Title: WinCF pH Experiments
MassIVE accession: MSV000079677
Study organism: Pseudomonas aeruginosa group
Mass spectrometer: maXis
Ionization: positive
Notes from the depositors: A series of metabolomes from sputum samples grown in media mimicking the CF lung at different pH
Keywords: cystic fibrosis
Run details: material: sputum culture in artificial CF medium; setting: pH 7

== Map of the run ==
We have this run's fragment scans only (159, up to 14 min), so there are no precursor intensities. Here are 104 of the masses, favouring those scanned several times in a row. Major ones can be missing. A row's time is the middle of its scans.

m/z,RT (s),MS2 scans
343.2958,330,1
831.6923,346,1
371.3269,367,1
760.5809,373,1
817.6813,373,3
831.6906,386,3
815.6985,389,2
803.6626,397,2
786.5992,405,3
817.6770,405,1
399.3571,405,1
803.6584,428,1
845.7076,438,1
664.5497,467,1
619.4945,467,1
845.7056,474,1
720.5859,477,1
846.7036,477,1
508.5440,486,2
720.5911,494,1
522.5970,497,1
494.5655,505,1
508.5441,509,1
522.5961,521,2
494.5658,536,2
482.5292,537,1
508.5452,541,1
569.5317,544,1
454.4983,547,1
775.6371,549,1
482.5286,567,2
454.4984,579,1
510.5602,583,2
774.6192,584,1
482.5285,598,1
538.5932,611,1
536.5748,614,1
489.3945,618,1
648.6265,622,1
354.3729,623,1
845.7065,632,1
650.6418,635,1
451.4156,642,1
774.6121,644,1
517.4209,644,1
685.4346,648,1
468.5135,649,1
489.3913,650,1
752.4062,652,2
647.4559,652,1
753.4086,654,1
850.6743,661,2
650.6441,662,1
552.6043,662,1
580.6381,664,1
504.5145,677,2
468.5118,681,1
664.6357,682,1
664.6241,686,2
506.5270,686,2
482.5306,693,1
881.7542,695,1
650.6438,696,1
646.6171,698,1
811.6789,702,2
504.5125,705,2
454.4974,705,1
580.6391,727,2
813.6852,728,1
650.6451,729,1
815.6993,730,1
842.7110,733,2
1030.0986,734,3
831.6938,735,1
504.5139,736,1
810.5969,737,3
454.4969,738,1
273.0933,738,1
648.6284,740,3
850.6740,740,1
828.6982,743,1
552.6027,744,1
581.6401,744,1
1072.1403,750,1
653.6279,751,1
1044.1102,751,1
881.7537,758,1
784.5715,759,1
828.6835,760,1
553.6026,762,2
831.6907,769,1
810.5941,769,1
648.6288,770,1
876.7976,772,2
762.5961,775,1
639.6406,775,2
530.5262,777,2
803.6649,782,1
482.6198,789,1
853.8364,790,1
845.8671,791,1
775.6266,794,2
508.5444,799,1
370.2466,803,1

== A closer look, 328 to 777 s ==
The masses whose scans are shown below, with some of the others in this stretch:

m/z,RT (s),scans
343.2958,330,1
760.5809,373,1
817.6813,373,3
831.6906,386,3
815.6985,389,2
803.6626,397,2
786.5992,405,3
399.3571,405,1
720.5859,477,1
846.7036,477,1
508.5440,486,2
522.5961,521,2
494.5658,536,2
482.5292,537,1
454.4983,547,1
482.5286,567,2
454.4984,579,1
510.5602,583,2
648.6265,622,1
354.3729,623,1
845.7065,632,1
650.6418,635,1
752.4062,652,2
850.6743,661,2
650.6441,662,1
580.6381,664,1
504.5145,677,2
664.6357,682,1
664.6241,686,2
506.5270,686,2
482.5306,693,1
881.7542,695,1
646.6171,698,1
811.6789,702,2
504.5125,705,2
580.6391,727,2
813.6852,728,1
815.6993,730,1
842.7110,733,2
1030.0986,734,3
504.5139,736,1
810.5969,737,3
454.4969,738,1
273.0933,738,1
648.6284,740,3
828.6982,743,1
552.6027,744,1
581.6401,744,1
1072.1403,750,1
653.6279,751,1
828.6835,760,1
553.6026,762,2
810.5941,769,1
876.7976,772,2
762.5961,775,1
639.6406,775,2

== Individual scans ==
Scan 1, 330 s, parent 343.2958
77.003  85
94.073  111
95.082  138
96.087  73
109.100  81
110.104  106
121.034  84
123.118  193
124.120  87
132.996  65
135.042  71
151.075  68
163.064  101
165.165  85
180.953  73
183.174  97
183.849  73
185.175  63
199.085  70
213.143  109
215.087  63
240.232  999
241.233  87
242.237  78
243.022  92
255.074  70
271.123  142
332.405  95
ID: Ion formula C19H39N2O3+; adduct and structure open. Confidence 1.00. Class: Carboxylic acids and derivatives.
Assigned peaks: m/z 240.232 C15H30NO+; m/z 183.174 C12H23O+; m/z 151.075 C9H11O2+; m/z 109.100 C8H13+

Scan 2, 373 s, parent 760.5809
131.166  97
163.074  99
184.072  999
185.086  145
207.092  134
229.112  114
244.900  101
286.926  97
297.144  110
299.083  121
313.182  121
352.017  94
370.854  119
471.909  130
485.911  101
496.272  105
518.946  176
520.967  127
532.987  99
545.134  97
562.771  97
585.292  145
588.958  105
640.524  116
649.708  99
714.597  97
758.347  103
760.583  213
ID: [M+H]+ of PC 34:1, C42H82NO8P (rule-based lipid annotation). Only the total of carbons and double bonds is known.
Assigned peaks: m/z 760.583 C42H83NO8P+ precursor

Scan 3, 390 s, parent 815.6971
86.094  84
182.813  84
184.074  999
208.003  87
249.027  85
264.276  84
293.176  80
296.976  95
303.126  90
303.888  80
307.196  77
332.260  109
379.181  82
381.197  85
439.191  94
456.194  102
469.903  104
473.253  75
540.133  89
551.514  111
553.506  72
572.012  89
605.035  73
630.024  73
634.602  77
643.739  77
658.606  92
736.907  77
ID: SM 42:1;O2, C47H95N2O6P, [M+H]+; sphingomyelin by its class-specific fragments.
Assigned peaks: m/z 551.514 C34H67N2O3+; m/z 332.260 C21H34NO2+; m/z 184.074 C5H15NO4P+

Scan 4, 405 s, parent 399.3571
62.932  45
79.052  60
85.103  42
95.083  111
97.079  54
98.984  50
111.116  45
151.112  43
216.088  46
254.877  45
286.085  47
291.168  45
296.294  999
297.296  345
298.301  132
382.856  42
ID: C23H47N2O3+; most likely C23H46N2O3 as [M+H]+. No structure assigned. Confidence 0.96.
Possible structures for C23H46N2O3 [M+H]+ (probability): pendecamaine, CCCCCCCCCCCCCCCC(=O)NCCC[N+](C)(C)CC(=O)[O-], p=50%; none of these, p=50%
Assigned peaks: m/z 296.294 C19H38NO+; m/z 151.112 C10H15O+; m/z 111.116 C8H15+

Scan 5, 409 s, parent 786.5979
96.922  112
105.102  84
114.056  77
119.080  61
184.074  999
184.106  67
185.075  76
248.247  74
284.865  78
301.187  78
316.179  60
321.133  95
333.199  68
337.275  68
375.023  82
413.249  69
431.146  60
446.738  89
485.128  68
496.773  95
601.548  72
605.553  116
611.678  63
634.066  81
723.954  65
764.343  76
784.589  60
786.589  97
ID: PC 36:2, C44H84NO8P, [M+H]+; phosphatidylcholine by its class-specific fragments.
Assigned peaks: m/z 337.275 C21H37O3+; m/z 184.074 C5H15NO4P+

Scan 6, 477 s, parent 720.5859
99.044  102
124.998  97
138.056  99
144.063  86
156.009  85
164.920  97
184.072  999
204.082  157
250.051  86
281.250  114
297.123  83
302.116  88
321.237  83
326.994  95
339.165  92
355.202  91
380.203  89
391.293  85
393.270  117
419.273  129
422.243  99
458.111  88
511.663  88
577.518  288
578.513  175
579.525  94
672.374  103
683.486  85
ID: [M+H]+ of PC O-32:0, C40H82NO7P (rule-based lipid annotation).
Assigned peaks: m/z 577.518 C37H69O4+; m/z 355.202 C19H32O4P+; m/z 297.123 C15H22O4P+; m/z 99.044 C5H7O2+

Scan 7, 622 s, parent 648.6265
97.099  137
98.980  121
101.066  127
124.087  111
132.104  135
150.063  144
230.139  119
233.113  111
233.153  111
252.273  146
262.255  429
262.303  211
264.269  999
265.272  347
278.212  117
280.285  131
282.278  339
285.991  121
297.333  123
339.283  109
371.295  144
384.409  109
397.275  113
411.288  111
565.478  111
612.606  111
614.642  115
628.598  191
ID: Cer 42:2;O2, C42H81NO3, [M+H]+; ceramide by its class-specific fragments. Only the total of carbons and double bonds is known.
Assigned peaks: m/z 612.606 C42H78NO+ (loss of 2 H2O); m/z 282.278 C18H36NO+; m/z 278.212 C17H28NO2+; m/z 264.269 C18H34N+; m/z 233.153 C15H21O2+

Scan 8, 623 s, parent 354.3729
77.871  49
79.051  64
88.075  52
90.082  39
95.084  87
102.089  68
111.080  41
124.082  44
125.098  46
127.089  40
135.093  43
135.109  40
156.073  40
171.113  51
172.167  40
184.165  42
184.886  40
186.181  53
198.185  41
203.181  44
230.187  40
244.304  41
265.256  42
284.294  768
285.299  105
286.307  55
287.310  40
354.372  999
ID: C23H48NO+; most likely C23H47NO as [M+H]+. No structure assigned. Confidence 0.91. Class: Fatty Acyls.
Possible structures for C23H47NO [M+H]+ (probability): amylamine-C18:0, CCCCCCCCCCCCCCCCCC(=O)NCCCCC, p=9%; N-(3-methylbutyl)octadecanamide, CCCCCCCCCCCCCCCCCC(=O)NCCC(C)C, p=7%; none of these, p=84%
Assigned peaks: m/z 354.372 C23H48NO+ precursor; m/z 284.294 C18H38NO+ (loss of C5H10); m/z 198.185 C12H24NO+; m/z 111.080 C7H11O+; m/z 88.075 C4H10NO+

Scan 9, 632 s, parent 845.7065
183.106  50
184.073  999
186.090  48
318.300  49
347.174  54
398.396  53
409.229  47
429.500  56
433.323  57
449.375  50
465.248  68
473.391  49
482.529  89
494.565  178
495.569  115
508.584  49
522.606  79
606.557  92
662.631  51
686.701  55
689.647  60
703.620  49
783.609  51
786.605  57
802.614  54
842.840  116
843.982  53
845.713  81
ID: Ion formula probably C48H98N2O7P+. A better scan would help confirm this. Confidence 0.76.
Assigned peaks: m/z 845.713 C48H98N2O7P+ precursor; m/z 689.647 C45H85O4+; m/z 606.557 C35H77NO4P+; m/z 508.584 C35H74N+; m/z 494.565 C34H72N+; m/z 482.529 C32H68NO+; m/z 398.396 C25H52NO2+; m/z 318.300 C18H40NO3+; m/z 186.090 C12H12NO+; m/z 184.073 C5H15NO4P+

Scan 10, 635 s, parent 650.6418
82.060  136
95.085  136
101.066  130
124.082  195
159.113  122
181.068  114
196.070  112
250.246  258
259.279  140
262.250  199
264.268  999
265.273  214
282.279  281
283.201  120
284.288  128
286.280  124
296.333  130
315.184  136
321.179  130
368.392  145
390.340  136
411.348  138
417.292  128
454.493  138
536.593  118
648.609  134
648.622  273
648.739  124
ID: Fragments are those of a ceramide. Mass fits Cer 18:1;O2/24:0, C42H83NO3, as [M+H]+.
Assigned peaks: m/z 296.333 C20H42N+; m/z 282.279 C18H36NO+; m/z 264.268 C18H34N+; m/z 95.085 C7H11+

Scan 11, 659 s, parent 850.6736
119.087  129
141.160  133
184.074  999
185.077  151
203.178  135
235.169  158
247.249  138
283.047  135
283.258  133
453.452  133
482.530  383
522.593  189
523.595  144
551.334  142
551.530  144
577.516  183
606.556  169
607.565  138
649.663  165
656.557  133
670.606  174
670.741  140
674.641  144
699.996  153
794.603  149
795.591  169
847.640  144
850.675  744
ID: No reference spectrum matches. No formula scored well. Precursor loses C6H8O6 to 674.641, C6H12O6 to 670.606.

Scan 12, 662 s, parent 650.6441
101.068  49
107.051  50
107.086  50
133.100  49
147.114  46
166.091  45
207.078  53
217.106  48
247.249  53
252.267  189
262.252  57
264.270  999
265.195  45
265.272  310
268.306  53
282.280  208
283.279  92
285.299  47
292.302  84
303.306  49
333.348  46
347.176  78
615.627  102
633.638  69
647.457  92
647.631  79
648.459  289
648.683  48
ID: Level 3: Cer 18:1;O2/24:0 | C42H83NO3 | [M+H]+.
Assigned peaks: m/z 303.306 C22H39+; m/z 282.280 C18H36NO+; m/z 264.270 C18H34N+; m/z 262.252 C18H32N+; m/z 252.267 C17H34N+; m/z 107.086 C8H11+

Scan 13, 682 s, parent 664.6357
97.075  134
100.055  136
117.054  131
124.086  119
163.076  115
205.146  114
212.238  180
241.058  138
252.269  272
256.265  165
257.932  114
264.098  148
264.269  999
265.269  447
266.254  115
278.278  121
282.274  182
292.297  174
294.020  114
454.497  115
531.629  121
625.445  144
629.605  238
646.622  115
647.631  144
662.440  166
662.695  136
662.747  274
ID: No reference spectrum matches. No formula scored well. Precursor loses H2O to 646.622. Low-mass fragments fit 124.086 C6H10N3+, 117.054 C5H9O3+.

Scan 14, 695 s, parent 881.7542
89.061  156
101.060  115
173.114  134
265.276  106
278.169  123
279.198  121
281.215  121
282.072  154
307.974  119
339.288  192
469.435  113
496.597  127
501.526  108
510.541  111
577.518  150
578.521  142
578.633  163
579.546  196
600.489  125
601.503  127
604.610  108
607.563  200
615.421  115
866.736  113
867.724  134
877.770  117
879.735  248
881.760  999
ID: Ion formula probably C55H102NaO6+. This ion alone may not settle the call.

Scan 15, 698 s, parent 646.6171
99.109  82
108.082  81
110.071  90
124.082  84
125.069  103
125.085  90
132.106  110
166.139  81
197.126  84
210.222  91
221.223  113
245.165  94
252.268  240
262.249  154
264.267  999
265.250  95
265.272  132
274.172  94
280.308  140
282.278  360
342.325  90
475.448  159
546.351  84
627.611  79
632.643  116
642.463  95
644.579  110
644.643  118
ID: ceramide; Cer 18:1;O2/24:2; C42H79NO3; [M+H]+. Double-bond positions are not determined.
Assigned peaks: m/z 475.448 C32H59O2+; m/z 282.278 C18H36NO+; m/z 264.267 C18H34N+; m/z 252.268 C17H34N+; m/z 210.222 C14H28N+

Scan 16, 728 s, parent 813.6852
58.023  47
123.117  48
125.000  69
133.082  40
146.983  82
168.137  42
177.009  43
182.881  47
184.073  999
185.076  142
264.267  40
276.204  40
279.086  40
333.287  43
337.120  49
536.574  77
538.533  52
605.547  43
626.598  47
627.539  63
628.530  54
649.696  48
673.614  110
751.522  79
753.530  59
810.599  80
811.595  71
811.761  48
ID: C47H94N2O6P+; most likely C47H93N2O6P as [M+H]+. No structure assigned. Confidence 0.97. Class: Sphingolipids.
Assigned peaks: m/z 649.696 C43H89N2O+; m/z 536.574 C36H74NO+; m/z 264.267 C18H34N+; m/z 184.073 C5H15NO4P+; m/z 146.983 C4H4O4P+; m/z 125.000 C2H6O4P+; m/z 123.117 C9H15+

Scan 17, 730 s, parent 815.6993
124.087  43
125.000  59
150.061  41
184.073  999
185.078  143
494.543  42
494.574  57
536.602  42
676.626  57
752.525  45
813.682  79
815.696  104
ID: [M+H]+ of SM 42:1;O2, C47H95N2O6P (rule-based lipid annotation).
Assigned peaks: m/z 815.696 C47H96N2O6P+ precursor; m/z 184.073 C5H15NO4P+; m/z 125.000 C2H6O4P+

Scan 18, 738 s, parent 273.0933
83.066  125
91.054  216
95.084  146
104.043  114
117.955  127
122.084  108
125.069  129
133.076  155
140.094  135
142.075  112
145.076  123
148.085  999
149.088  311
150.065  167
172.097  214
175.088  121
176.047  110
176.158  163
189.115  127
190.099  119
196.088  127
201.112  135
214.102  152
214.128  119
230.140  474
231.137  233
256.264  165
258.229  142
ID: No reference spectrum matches. No formula scored well. Low-mass fragments fit 91.054 C7H7+.

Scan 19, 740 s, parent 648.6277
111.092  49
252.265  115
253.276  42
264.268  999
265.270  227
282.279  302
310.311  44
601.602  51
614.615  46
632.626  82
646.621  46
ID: Cer 18:1;O2/24:1, C42H81NO3, [M+H]+; ceramide by its class-specific fragments.
Assigned peaks: m/z 310.311 C20H40NO+; m/z 282.279 C18H36NO+; m/z 264.268 C18H34N+

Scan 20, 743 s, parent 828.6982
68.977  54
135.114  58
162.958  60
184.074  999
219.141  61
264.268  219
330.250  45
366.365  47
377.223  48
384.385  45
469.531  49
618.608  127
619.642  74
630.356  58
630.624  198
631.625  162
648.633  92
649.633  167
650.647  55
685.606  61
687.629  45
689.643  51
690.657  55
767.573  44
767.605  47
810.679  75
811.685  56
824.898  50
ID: Ion formula probably C47H95N3O6P+. Confidence 0.64.
Assigned peaks: m/z 810.679 C47H93N3O5P+ (loss of H2O); m/z 619.642 C42H83O2+; m/z 384.385 C24H50NO2+; m/z 264.268 C18H34N+; m/z 184.074 C5H15NO4P+

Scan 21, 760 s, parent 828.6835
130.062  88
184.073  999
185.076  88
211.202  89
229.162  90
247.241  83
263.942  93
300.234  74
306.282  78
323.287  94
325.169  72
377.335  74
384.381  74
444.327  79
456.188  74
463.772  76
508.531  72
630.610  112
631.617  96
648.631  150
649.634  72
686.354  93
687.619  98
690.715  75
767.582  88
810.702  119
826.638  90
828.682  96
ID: ether phosphatidylcholine; PC O-40:2; C48H94NO7P; [M+H]+.
Assigned peaks: m/z 828.682 C48H95NO7P+ precursor; m/z 648.631 C42H82NO3+; m/z 384.381 C24H50NO2+; m/z 247.241 C18H31+; m/z 184.073 C5H15NO4P+

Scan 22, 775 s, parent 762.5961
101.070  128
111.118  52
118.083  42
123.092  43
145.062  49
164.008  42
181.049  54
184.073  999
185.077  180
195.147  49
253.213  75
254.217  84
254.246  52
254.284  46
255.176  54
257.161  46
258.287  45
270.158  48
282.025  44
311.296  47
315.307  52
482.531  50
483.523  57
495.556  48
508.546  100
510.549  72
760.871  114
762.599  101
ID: phosphatidylcholine; PC 34:0; C42H84NO8P; [M+H]+.
Assigned peaks: m/z 762.599 C42H85NO8P+ precursor; m/z 508.546 C34H70NO+; m/z 482.531 C32H68NO+; m/z 311.296 C20H39O2+; m/z 255.176 C18H23O+; m/z 254.284 C17H36N+; m/z 254.246 C16H32NO+; m/z 184.073 C5H15NO4P+; m/z 181.049 C9H9O4+

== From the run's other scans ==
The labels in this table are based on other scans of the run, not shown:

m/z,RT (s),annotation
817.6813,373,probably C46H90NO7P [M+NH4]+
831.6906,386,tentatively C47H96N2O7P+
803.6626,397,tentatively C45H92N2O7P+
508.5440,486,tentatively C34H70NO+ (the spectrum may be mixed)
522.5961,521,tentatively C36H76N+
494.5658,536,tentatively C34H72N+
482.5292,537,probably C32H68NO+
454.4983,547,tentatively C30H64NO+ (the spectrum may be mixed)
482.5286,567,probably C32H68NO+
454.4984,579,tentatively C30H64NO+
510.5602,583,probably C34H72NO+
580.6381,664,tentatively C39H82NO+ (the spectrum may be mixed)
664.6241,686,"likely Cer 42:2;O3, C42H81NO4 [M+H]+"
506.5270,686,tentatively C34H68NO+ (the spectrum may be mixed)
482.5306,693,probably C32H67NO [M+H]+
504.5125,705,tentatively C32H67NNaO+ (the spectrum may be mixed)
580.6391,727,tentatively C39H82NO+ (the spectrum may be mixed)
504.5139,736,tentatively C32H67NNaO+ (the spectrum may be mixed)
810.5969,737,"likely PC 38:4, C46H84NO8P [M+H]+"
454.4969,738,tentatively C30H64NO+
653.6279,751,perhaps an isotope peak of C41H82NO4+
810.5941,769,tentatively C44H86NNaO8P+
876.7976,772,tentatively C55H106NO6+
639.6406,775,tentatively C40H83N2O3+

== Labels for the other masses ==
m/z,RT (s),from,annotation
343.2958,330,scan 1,C19H39N2O3+
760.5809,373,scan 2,"PC 34:1, C42H82NO8P [M+H]+"
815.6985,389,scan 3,"SM 42:1;O2, C47H95N2O6P [M+H]+"
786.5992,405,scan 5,"PC 36:2, C44H84NO8P [M+H]+"
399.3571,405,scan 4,probably C23H46N2O3 [M+H]+
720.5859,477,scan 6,"PC O-32:0, C40H82NO7P [M+H]+"
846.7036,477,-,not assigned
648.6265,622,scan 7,"Cer 42:2;O2, C42H81NO3 [M+H]+"
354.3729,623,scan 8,probably C23H47NO [M+H]+
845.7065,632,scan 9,tentatively C48H98N2O7P+
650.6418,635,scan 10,"Cer 18:1;O2/24:0, C42H83NO3 [M+H]+"
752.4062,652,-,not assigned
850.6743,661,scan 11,not assigned
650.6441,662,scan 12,"Cer 18:1;O2/24:0, C42H83NO3 [M+H]+"
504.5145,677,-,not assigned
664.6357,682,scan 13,not assigned
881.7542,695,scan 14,tentatively C55H102NaO6+
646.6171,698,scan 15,"Cer 18:1;O2/24:2, C42H79NO3 [M+H]+"
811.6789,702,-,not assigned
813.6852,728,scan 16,probably C47H93N2O6P [M+H]+
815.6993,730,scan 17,"SM 42:1;O2, C47H95N2O6P [M+H]+"
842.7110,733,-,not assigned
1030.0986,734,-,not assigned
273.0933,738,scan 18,not assigned
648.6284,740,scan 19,"Cer 18:1;O2/24:1, C42H81NO3 [M+H]+"
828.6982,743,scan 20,tentatively C47H95N3O6P+
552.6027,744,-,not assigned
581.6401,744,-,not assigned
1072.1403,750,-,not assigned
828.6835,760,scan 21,"PC O-40:2, C48H94NO7P [M+H]+"
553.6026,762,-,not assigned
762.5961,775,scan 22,"PC 34:0, C42H84NO8P [M+H]+"